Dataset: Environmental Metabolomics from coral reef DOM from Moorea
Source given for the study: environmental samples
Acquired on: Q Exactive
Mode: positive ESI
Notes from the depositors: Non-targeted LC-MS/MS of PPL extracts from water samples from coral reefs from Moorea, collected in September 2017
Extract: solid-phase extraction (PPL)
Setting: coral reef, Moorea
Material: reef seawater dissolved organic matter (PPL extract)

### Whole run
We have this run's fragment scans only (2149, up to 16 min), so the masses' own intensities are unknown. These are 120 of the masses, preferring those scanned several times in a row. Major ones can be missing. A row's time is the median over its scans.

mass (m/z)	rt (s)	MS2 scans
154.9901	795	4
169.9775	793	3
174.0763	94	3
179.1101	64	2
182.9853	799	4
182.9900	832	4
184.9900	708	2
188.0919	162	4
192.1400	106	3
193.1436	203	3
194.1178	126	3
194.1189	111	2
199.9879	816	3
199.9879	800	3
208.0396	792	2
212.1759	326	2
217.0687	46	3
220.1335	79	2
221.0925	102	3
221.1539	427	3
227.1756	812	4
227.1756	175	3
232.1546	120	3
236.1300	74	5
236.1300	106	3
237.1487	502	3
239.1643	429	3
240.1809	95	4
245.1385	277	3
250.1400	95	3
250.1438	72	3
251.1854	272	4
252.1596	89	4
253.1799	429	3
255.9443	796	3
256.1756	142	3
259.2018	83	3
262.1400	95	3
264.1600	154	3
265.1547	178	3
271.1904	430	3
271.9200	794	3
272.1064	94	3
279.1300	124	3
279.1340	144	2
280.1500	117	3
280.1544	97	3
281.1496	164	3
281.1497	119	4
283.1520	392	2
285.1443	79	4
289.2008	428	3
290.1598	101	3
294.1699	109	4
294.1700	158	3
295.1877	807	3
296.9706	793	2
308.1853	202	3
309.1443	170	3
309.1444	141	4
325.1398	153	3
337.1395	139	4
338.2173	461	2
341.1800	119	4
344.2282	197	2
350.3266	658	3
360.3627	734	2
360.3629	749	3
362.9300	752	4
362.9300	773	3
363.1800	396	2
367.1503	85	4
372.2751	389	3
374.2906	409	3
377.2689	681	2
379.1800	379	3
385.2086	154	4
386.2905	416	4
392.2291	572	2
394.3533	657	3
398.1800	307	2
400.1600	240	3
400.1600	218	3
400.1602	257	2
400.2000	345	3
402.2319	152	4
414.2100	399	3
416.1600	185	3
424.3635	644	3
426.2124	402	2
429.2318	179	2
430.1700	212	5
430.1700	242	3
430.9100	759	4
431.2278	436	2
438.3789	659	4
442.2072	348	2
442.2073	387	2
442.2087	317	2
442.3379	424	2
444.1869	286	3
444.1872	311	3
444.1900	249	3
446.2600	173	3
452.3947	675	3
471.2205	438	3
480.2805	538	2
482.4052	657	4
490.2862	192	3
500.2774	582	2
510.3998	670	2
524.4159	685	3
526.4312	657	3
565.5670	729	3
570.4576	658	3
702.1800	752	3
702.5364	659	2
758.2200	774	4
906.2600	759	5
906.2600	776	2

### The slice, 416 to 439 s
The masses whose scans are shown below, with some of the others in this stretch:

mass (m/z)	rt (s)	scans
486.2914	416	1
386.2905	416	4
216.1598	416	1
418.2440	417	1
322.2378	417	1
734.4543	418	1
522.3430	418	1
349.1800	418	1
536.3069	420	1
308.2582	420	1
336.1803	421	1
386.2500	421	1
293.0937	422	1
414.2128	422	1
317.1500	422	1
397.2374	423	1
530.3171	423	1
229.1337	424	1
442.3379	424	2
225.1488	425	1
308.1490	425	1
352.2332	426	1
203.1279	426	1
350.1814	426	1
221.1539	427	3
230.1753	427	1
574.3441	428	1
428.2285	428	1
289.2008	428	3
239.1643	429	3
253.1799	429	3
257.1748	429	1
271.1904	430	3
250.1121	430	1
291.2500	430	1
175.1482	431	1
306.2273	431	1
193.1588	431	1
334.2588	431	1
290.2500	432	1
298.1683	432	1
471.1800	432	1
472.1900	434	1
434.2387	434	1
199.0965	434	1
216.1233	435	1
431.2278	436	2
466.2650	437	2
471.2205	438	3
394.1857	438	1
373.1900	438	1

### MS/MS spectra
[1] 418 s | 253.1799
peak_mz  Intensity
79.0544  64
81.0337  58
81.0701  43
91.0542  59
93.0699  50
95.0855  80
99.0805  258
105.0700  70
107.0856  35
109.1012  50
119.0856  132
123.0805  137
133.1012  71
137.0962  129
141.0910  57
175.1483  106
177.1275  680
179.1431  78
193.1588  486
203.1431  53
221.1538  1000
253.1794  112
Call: Likely formula C15H24O3 ([M+H]+, ion C15H25O3+). Confidence 0.70. Likely class: Fatty Acyls.
Peaks: 253.1794 C15H25O3+ (precursor) | 221.1538 C14H21O2+ | 203.1431 C14H19O+ | 193.1588 C13H21O+ | 179.1431 C12H19O+ | 177.1275 C12H17O+ | 175.1483 C13H19+ | 141.0910 C8H13O2+ | 137.0962 C9H13O+ | 133.1012 C10H13+ | 123.0805 C8H11O+ | 119.0856 C9H11+ | 109.1012 C8H13+ | 105.0700 C8H9+ | 99.0805 C6H11O+ | 95.0855 C7H11+ | 93.0699 C7H9+ | 91.0542 C7H7+ | 81.0701 C6H9+ | 81.0337 C5H5O+ | 79.0544 C6H7+

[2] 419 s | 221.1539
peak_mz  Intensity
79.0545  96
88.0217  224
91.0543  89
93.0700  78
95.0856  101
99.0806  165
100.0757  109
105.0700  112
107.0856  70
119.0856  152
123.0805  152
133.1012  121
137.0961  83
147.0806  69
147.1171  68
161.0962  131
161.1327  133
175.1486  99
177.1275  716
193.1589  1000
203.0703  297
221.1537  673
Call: The ion is C14H21O2+. Confidence 1.00.
Peaks: 221.1537 C14H21O2+ (precursor) | 193.1589 C13H21O+ | 177.1275 C12H17O+ | 175.1486 C13H19+ | 161.1327 C12H17+ | 161.0962 C11H13O+ | 147.1171 C11H15+ | 147.0806 C10H11O+ | 137.0961 C9H13O+ | 133.1012 C10H13+ | 123.0805 C8H11O+ | 119.0856 C9H11+ | 107.0856 C8H11+ | 105.0700 C8H9+ | 99.0806 C6H11O+ | 95.0856 C7H11+ | 93.0700 C7H9+ | 91.0543 C7H7+ | 79.0545 C6H7+

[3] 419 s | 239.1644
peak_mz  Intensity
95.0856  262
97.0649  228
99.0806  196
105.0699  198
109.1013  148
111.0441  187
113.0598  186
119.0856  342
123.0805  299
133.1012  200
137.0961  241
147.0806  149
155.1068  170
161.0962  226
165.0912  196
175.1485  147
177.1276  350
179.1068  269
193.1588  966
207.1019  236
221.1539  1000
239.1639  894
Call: The ion is C14H23O3+. Confidence 1.00.
Peaks: 239.1639 C14H23O3+ (precursor) | 221.1539 C14H21O2+ | 193.1588 C13H21O+ | 179.1068 C11H15O2+ | 177.1276 C12H17O+ | 175.1485 C13H19+ | 165.0912 C10H13O2+ | 161.0962 C11H13O+ | 155.1068 C9H15O2+ | 137.0961 C9H13O+ | 133.1012 C10H13+ | 123.0805 C8H11O+ | 119.0856 C9H11+ | 113.0598 C6H9O2+ | 111.0441 C6H7O2+ | 109.1013 C8H13+ | 105.0699 C8H9+ | 99.0806 C6H11O+ | 97.0649 C6H9O+ | 95.0856 C7H11+

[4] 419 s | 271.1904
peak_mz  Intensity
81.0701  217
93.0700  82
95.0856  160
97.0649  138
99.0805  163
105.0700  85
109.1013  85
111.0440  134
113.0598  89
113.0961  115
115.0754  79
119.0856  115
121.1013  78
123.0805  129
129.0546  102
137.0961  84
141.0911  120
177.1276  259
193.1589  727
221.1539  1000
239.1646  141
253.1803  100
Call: Likely formula C15H26O4 ([M+H]+, ion C15H27O4+). Confidence 0.85.
Peaks: 253.1803 C15H25O3+ | 239.1646 C14H23O3+ | 221.1539 C14H21O2+ | 193.1589 C13H21O+ | 177.1276 C12H17O+ | 141.0911 C8H13O2+ | 137.0961 C9H13O+ | 129.0546 C6H9O3+ | 123.0805 C8H11O+ | 121.1013 C9H13+ | 119.0856 C9H11+ | 115.0754 C6H11O2+ | 113.0961 C7H13O+ | 113.0598 C6H9O2+ | 111.0440 C6H7O2+ | 109.1013 C8H13+ | 105.0700 C8H9+ | 99.0805 C6H11O+ | 97.0649 C6H9O+ | 95.0856 C7H11+ | 93.0700 C7H9+ | 81.0701 C6H9+

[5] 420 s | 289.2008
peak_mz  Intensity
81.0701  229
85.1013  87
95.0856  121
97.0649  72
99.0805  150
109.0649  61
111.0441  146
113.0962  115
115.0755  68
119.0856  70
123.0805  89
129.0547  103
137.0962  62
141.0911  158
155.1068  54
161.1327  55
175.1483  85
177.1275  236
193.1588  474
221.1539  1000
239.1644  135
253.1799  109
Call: Likely formula C15H28O5 ([M+H]+, ion C15H29O5+). Confidence 1.00.
Peaks: 253.1799 C15H25O3+ | 239.1644 C14H23O3+ | 221.1539 C14H21O2+ | 193.1588 C13H21O+ | 177.1275 C12H17O+ | 175.1483 C13H19+ | 161.1327 C12H17+ | 155.1068 C9H15O2+ | 141.0911 C8H13O2+ | 137.0962 C9H13O+ | 129.0547 C6H9O3+ | 123.0805 C8H11O+ | 119.0856 C9H11+ | 115.0755 C6H11O2+ | 113.0962 C7H13O+ | 111.0441 C6H7O2+ | 109.0649 C7H9O+ | 99.0805 C6H11O+ | 97.0649 C6H9O+ | 95.0856 C7H11+ | 85.1013 C6H13+ | 81.0701 C6H9+

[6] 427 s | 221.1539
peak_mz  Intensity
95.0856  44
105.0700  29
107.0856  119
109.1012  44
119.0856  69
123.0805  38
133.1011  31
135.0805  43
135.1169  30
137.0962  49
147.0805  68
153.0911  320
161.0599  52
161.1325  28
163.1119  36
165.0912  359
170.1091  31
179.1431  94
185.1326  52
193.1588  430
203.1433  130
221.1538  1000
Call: The ion is C14H21O2+. Confidence 1.00.
Peaks: 221.1538 C14H21O2+ (precursor) | 203.1433 C14H19O+ | 193.1588 C13H21O+ | 185.1326 C14H17+ | 179.1431 C12H19O+ | 165.0912 C10H13O2+ | 163.1119 C11H15O+ | 161.1325 C12H17+ | 153.0911 C9H13O2+ | 147.0805 C10H11O+ | 137.0962 C9H13O+ | 135.1169 C10H15+ | 135.0805 C9H11O+ | 133.1011 C10H13+ | 123.0805 C8H11O+ | 119.0856 C9H11+ | 109.1012 C8H13+ | 107.0856 C8H11+ | 105.0700 C8H9+ | 95.0856 C7H11+

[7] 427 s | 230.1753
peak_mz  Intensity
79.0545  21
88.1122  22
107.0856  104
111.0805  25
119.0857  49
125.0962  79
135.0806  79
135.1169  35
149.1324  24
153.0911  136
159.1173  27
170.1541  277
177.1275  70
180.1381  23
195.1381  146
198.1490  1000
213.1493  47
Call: The ion is C12H24NO3+. Confidence 1.00.
Peaks: 213.1493 C12H21O3+ | 198.1490 C11H20NO2+ | 195.1381 C12H19O2+ | 177.1275 C12H17O+ | 170.1541 C10H20NO+ | 153.0911 C9H13O2+ | 135.0806 C9H11O+ | 125.0962 C8H13O+ | 119.0857 C9H11+ | 107.0856 C8H11+

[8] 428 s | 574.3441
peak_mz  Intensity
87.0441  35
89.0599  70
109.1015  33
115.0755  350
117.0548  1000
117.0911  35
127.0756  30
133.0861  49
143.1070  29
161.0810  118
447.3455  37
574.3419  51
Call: Likely formula C25H48O13 ([M+NH4]+, ion C25H52NO13+). Confidence 0.95.
Structure candidates, most likely first: C=COCCOCCOCCOCCOCCOCCOCCOCCOCCOCCOCC(=O)OC as [M+NH4]+: 42% | CCCC(=O)OCCOCCOCCOCCOCCOCCOCCOCCOCCOCC(=O)OC as [M+NH4]+: 8% | C=COCCOCCOCCOCCOCCOCCOCCOCCOCCOCCOCCC(=O)O as [M+NH4]+: 8% | COC(=O)COCCOCCOCCOCCOCCOCCOCCOCCOCC(=O)OC(C)(C)C as [M+NH4]+: 4% | COC(=O)COCCOCCOCCOCCOCCOCCOCCOCCOCCOCCOCCN as [M+H]+: 4% | none of these: 34%
Peaks: 574.3419 C25H52NO13+ (precursor) | 161.0810 C7H13O4+ | 133.0861 C6H13O3+ | 117.0548 C5H9O3+ | 115.0755 C6H11O2+ | 89.0599 C4H9O2+

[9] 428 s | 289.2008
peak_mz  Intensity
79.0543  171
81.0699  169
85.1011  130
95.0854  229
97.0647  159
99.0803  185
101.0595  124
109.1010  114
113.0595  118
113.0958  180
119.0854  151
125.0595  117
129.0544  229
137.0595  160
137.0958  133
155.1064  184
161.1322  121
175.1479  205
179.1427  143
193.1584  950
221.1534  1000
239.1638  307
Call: Likely formula C15H28O5 ([M+H]+, ion C15H29O5+). Confidence 1.00.
Peaks: 239.1638 C14H23O3+ | 221.1534 C14H21O2+ | 193.1584 C13H21O+ | 179.1427 C12H19O+ | 175.1479 C13H19+ | 161.1322 C12H17+ | 155.1064 C9H15O2+ | 137.0958 C9H13O+ | 137.0595 C8H9O2+ | 129.0544 C6H9O3+ | 125.0595 C7H9O2+ | 119.0854 C9H11+ | 113.0958 C7H13O+ | 113.0595 C6H9O2+ | 109.1010 C8H13+ | 101.0595 C5H9O2+ | 99.0803 C6H11O+ | 97.0647 C6H9O+ | 95.0854 C7H11+ | 85.1011 C6H13+ | 81.0699 C6H9+ | 79.0543 C6H7+

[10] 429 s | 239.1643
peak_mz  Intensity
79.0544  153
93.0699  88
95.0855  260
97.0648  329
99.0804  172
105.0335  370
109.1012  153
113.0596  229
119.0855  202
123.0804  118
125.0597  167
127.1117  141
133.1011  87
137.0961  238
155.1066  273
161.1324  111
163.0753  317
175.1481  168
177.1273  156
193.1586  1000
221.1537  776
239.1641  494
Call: The ion is C14H23O3+. Confidence 1.00.
Peaks: 239.1641 C14H23O3+ (precursor) | 221.1537 C14H21O2+ | 193.1586 C13H21O+ | 177.1273 C12H17O+ | 175.1481 C13H19+ | 161.1324 C12H17+ | 155.1066 C9H15O2+ | 137.0961 C9H13O+ | 133.1011 C10H13+ | 127.1117 C8H15O+ | 125.0597 C7H9O2+ | 123.0804 C8H11O+ | 119.0855 C9H11+ | 113.0596 C6H9O2+ | 109.1012 C8H13+ | 105.0335 C7H5O+ | 99.0804 C6H11O+ | 97.0648 C6H9O+ | 95.0855 C7H11+ | 93.0699 C7H9+ | 79.0544 C6H7+

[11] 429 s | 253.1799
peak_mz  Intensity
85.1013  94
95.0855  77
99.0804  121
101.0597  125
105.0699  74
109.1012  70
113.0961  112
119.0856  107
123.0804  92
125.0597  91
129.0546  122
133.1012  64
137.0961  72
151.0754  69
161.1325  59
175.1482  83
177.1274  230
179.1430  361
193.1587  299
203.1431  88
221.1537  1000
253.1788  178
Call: Comes out with scan 4, and the two masses fit one molecule, C15H26O4, as [M+H]+ there and [M+H-H2O]+ here. That would make the ion C15H25O3+.
Peaks: 253.1788 C15H25O3+ (precursor) | 221.1537 C14H21O2+ | 203.1431 C14H19O+ | 193.1587 C13H21O+ | 179.1430 C12H19O+ | 177.1274 C12H17O+ | 175.1482 C13H19+ | 161.1325 C12H17+ | 151.0754 C9H11O2+ | 137.0961 C9H13O+ | 133.1012 C10H13+ | 123.0804 C8H11O+ | 119.0856 C9H11+ | 113.0961 C7H13O+ | 109.1012 C8H13+ | 105.0699 C8H9+ | 95.0855 C7H11+ | 85.1013 C6H13+

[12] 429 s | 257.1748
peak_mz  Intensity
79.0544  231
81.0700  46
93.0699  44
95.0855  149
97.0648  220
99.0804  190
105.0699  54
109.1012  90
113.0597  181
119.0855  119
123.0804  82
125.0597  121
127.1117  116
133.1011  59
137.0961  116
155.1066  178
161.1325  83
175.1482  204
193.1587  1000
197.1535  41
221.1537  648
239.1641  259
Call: The ion is C14H25O4+. Confidence 1.00.
Peaks: 239.1641 C14H23O3+ | 221.1537 C14H21O2+ | 197.1535 C12H21O2+ | 193.1587 C13H21O+ | 175.1482 C13H19+ | 161.1325 C12H17+ | 155.1066 C9H15O2+ | 137.0961 C9H13O+ | 133.1011 C10H13+ | 127.1117 C8H15O+ | 125.0597 C7H9O2+ | 123.0804 C8H11O+ | 119.0855 C9H11+ | 113.0597 C6H9O2+ | 109.1012 C8H13+ | 105.0699 C8H9+ | 99.0804 C6H11O+ | 97.0648 C6H9O+ | 95.0855 C7H11+ | 93.0699 C7H9+ | 81.0700 C6H9+ | 79.0544 C6H7+

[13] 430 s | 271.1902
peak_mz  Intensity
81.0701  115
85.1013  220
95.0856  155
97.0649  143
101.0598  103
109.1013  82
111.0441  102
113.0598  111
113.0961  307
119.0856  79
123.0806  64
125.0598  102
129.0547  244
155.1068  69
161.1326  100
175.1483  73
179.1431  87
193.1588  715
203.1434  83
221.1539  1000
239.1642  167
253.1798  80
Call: Elutes with scan 5, and the two masses fit one molecule, C15H28O5, as [M+H]+ there and [M+H-H2O]+ here. The ion is then C15H27O4+.
Peaks: 253.1798 C15H25O3+ | 239.1642 C14H23O3+ | 221.1539 C14H21O2+ | 203.1434 C14H19O+ | 193.1588 C13H21O+ | 179.1431 C12H19O+ | 175.1483 C13H19+ | 161.1326 C12H17+ | 155.1068 C9H15O2+ | 129.0547 C6H9O3+ | 125.0598 C7H9O2+ | 123.0806 C8H11O+ | 119.0856 C9H11+ | 113.0961 C7H13O+ | 113.0598 C6H9O2+ | 111.0441 C6H7O2+ | 109.1013 C8H13+ | 101.0598 C5H9O2+ | 97.0649 C6H9O+ | 95.0856 C7H11+ | 85.1013 C6H13+ | 81.0701 C6H9+

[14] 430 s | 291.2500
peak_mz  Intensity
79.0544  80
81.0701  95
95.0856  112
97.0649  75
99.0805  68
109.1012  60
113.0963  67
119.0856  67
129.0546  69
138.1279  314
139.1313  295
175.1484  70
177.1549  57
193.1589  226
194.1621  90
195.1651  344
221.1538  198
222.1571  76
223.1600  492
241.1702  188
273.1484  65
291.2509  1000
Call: By mass alone: 81.0701 C6H9+, 79.0544 C6H7+. Formula: undetermined. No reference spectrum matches.

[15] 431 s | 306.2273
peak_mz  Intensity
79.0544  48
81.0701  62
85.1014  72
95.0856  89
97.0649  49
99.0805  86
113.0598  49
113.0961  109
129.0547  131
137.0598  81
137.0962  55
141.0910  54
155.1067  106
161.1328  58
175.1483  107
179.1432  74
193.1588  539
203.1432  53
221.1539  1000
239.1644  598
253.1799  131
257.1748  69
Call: Elutes with scan 5, and the two masses fit one molecule, C15H28O5, as [M+H]+ there and [M+NH4]+ here. So this ion is probably C15H32NO5+.
Peaks: 257.1748 C14H25O4+ | 253.1799 C15H25O3+ | 239.1644 C14H23O3+ | 221.1539 C14H21O2+ | 203.1432 C14H19O+ | 193.1588 C13H21O+ | 179.1432 C12H19O+ | 175.1483 C13H19+ | 161.1328 C12H17+ | 155.1067 C9H15O2+ | 141.0910 C8H13O2+ | 137.0962 C9H13O+ | 137.0598 C8H9O2+ | 129.0547 C6H9O3+ | 113.0961 C7H13O+ | 113.0598 C6H9O2+ | 99.0805 C6H11O+ | 97.0649 C6H9O+ | 95.0856 C7H11+ | 85.1014 C6H13+ | 81.0701 C6H9+ | 79.0544 C6H7+

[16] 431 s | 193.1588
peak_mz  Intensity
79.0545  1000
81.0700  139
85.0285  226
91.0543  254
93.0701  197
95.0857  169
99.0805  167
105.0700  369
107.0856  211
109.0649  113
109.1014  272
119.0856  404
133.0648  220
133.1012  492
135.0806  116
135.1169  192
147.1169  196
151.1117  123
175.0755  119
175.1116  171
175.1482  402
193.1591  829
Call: The ion is C13H21O+. Confidence 1.00.
Peaks: 193.1591 C13H21O+ (precursor) | 175.1482 C13H19+ | 151.1117 C10H15O+ | 147.1169 C11H15+ | 135.1169 C10H15+ | 135.0806 C9H11O+ | 133.1012 C10H13+ | 119.0856 C9H11+ | 109.1014 C8H13+ | 109.0649 C7H9O+ | 107.0856 C8H11+ | 105.0700 C8H9+ | 99.0805 C6H11O+ | 95.0857 C7H11+ | 93.0701 C7H9+ | 91.0543 C7H7+ | 81.0700 C6H9+ | 79.0545 C6H7+

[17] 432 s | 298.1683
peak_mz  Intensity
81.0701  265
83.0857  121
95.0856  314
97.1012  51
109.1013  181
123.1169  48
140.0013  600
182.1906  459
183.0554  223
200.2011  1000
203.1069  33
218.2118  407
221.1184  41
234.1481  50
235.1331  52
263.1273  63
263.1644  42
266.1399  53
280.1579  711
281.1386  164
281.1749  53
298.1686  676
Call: Likely formula C12H27NO5S ([M+H]+, ion C12H28NO5S+). Confidence 0.86.
Peaks: 298.1686 C12H28NO5S+ (precursor) | 280.1579 C12H26NO4S+ | 218.2118 C12H28NO2+ | 200.2011 C12H26NO+ | 140.0013 C2H6NO4S+ | 123.1169 C9H15+ | 109.1013 C8H13+ | 97.1012 C7H13+ | 95.0856 C7H11+ | 83.0857 C6H11+ | 81.0701 C6H9+

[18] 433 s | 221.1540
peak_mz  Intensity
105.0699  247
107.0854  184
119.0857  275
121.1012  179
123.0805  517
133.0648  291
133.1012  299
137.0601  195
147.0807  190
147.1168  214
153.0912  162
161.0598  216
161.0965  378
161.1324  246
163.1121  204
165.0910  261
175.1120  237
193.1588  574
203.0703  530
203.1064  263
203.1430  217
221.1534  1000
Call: The ion is C14H21O2+. Confidence 1.00.
Peaks: 221.1534 C14H21O2+ (precursor) | 203.1430 C14H19O+ | 193.1588 C13H21O+ | 175.1120 C12H15O+ | 165.0910 C10H13O2+ | 163.1121 C11H15O+ | 161.1324 C12H17+ | 161.0965 C11H13O+ | 153.0912 C9H13O2+ | 147.1168 C11H15+ | 147.0807 C10H11O+ | 137.0601 C8H9O2+ | 133.1012 C10H13+ | 133.0648 C9H9O+ | 123.0805 C8H11O+ | 121.1012 C9H13+ | 119.0857 C9H11+ | 107.0854 C8H11+ | 105.0699 C8H9+

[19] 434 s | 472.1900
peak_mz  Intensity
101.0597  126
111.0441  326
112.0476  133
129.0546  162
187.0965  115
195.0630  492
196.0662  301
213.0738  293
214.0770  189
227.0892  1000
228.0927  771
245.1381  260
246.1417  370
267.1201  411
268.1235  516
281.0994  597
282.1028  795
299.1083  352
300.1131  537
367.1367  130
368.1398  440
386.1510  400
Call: By mass alone: 129.0546 C6H9O3+, 111.0441 C6H7O2+, 101.0597 C5H9O2+. Formula: undetermined. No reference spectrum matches.

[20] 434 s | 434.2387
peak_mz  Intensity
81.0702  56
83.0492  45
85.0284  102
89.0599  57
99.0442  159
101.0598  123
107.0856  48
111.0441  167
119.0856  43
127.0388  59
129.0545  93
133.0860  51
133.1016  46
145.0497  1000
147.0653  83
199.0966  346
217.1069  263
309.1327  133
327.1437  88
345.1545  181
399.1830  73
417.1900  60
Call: Likely formula C20H32O9 ([M+NH4]+, ion C20H36NO9+). Confidence 0.85.
Peaks: 345.1545 C16H25O8+ | 217.1069 C10H17O5+ | 199.0966 C10H15O4+ | 147.0653 C6H11O4+ | 145.0497 C6H9O4+ | 133.1016 C10H13+ | 133.0860 C6H13O3+ | 129.0545 C6H9O3+ | 127.0388 C6H7O3+ | 119.0856 C9H11+ | 111.0441 C6H7O2+ | 107.0856 C8H11+ | 101.0598 C5H9O2+ | 99.0442 C5H7O2+ | 89.0599 C4H9O2+ | 85.0284 C4H5O2+ | 83.0492 C5H7O+ | 81.0702 C6H9+

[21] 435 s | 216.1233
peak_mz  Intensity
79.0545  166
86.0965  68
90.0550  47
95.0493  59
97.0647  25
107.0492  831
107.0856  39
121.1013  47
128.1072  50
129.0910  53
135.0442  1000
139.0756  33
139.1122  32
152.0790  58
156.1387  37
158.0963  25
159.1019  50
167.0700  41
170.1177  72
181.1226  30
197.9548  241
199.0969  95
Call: Likely formula C10H14O4 ([M+NH4]+, ion C10H18NO4+). Confidence 1.00.
Peaks: 199.0969 C10H15O4+ | 170.1177 C9H16NO2+ | 167.0700 C9H11O3+ | 159.1019 C8H15O3+ | 135.0442 C8H7O2+ | 129.0910 C7H13O2+ | 121.1013 C9H13+ | 107.0492 C7H7O+ | 95.0493 C6H7O+ | 79.0545 C6H7+

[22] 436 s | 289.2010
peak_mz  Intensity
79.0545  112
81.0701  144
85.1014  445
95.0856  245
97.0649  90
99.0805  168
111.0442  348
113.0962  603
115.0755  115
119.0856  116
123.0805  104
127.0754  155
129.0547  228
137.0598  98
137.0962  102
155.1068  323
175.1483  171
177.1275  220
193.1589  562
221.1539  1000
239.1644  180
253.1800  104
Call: Likely formula C15H28O5 ([M+H]+, ion C15H29O5+). Confidence 1.00.
Peaks: 253.1800 C15H25O3+ | 239.1644 C14H23O3+ | 221.1539 C14H21O2+ | 193.1589 C13H21O+ | 177.1275 C12H17O+ | 175.1483 C13H19+ | 155.1068 C9H15O2+ | 137.0962 C9H13O+ | 137.0598 C8H9O2+ | 129.0547 C6H9O3+ | 127.0754 C7H11O2+ | 123.0805 C8H11O+ | 119.0856 C9H11+ | 115.0755 C6H11O2+ | 113.0962 C7H13O+ | 111.0442 C6H7O2+ | 99.0805 C6H11O+ | 97.0649 C6H9O+ | 95.0856 C7H11+ | 85.1014 C6H13+ | 81.0701 C6H9+ | 79.0545 C6H7+

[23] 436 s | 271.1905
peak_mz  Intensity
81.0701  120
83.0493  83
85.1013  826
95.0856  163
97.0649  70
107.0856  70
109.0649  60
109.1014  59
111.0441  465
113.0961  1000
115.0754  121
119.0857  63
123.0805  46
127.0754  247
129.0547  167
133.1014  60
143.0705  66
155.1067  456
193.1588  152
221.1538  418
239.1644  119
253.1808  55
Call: This mass peaks at the same time as that of scan 5, and together they fit one molecule, C15H28O5, as [M+H]+ there and [M+H-H2O]+ here. So this ion is probably C15H27O4+.
Peaks: 253.1808 C15H25O3+ | 239.1644 C14H23O3+ | 221.1538 C14H21O2+ | 193.1588 C13H21O+ | 155.1067 C9H15O2+ | 143.0705 C7H11O3+ | 133.1014 C10H13+ | 129.0547 C6H9O3+ | 127.0754 C7H11O2+ | 123.0805 C8H11O+ | 119.0857 C9H11+ | 115.0754 C6H11O2+ | 113.0961 C7H13O+ | 111.0441 C6H7O2+ | 109.1014 C8H13+ | 109.0649 C7H9O+ | 107.0856 C8H11+ | 97.0649 C6H9O+ | 95.0856 C7H11+ | 85.1013 C6H13+ | 83.0493 C5H7O+ | 81.0701 C6H9+

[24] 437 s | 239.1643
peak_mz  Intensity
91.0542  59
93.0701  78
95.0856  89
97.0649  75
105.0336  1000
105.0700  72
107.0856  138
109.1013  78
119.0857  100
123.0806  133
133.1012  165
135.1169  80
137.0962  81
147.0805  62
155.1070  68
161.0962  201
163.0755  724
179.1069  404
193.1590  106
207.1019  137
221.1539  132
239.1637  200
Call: The ion is C14H23O3+. Confidence 1.00.
Peaks: 239.1637 C14H23O3+ (precursor) | 221.1539 C14H21O2+ | 193.1590 C13H21O+ | 179.1069 C11H15O2+ | 161.0962 C11H13O+ | 155.1070 C9H15O2+ | 137.0962 C9H13O+ | 135.1169 C10H15+ | 133.1012 C10H13+ | 123.0806 C8H11O+ | 119.0857 C9H11+ | 109.1013 C8H13+ | 107.0856 C8H11+ | 105.0700 C8H9+ | 105.0336 C7H5O+ | 97.0649 C6H9O+ | 95.0856 C7H11+ | 93.0701 C7H9+ | 91.0542 C7H7+

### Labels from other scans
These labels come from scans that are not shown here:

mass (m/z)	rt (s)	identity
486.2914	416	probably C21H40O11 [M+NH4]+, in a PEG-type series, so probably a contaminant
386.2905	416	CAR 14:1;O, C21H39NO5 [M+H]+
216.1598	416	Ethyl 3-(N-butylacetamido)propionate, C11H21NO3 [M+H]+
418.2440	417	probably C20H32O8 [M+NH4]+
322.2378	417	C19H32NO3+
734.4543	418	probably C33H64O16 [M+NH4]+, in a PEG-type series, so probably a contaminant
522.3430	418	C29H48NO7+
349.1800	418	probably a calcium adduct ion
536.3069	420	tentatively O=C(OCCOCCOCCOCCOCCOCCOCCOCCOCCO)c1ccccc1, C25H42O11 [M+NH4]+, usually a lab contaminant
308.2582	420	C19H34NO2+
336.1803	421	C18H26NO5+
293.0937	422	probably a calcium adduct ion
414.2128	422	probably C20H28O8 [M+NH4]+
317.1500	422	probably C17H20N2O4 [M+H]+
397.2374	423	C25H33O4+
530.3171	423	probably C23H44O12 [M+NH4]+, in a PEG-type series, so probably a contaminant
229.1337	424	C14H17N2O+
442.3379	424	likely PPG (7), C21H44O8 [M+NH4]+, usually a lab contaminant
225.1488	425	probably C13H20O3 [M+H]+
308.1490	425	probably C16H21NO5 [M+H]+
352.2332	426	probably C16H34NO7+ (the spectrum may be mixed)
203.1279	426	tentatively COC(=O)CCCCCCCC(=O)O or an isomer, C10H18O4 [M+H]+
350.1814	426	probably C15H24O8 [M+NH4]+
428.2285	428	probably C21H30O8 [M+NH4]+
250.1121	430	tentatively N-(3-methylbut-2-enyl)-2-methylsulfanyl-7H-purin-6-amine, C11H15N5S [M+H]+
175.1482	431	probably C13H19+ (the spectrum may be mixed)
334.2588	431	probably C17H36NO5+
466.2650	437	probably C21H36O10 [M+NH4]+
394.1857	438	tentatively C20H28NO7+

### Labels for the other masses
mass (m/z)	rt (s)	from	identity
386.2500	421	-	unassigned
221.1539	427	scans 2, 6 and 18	C14H21O2+
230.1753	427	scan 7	C12H24NO3+
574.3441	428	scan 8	probably C25H48O13 [M+NH4]+, in a PEG-type series, so probably a contaminant
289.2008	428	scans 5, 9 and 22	probably C15H28O5 [M+H]+
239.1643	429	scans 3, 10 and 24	C14H23O3+
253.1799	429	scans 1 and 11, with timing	probably [M+H-2H2O]+ of the molecule that gives 289.2008 (C15H28O5)
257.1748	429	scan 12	C14H25O4+
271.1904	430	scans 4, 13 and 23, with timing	probably [M+H-H2O]+ of the molecule that gives 289.2008 (C15H28O5)
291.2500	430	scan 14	unassigned
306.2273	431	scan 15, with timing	probably [M+NH4]+ of the molecule that gives 289.2008 (C15H28O5)
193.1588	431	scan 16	C13H21O+
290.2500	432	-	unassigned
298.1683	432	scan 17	probably C12H27NO5S [M+H]+
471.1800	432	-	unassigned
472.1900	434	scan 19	unassigned
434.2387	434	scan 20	probably C20H32O9 [M+NH4]+
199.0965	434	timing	probably [M+H]+ of the molecule that gives 216.1233 (C10H14O4)
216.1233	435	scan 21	probably C10H14O4 [M+NH4]+
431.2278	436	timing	probably [M+H-H2O]+ of the molecule that gives 466.2650 (C21H36O10)
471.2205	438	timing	probably [M+Na]+ of the molecule that gives 466.2650 (C21H36O10)
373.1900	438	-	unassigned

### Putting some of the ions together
- At 428 s, 4 masses probably come from one molecule, C15H28O5: 289.2008 [M+H]+, 306.2273 [M+NH4]+, 271.1904 [M+H-H2O]+ and 253.1799 [M+H-2H2O]+.
- At 435 s, 2 masses probably come from one molecule, C10H14O4: 216.1233 [M+NH4]+ and 199.0965 [M+H]+.
- At 437 s, 3 masses probably come from one molecule, C21H36O10: 466.2650 [M+NH4]+, 471.2205 [M+Na]+ and 431.2278 [M+H-H2O]+.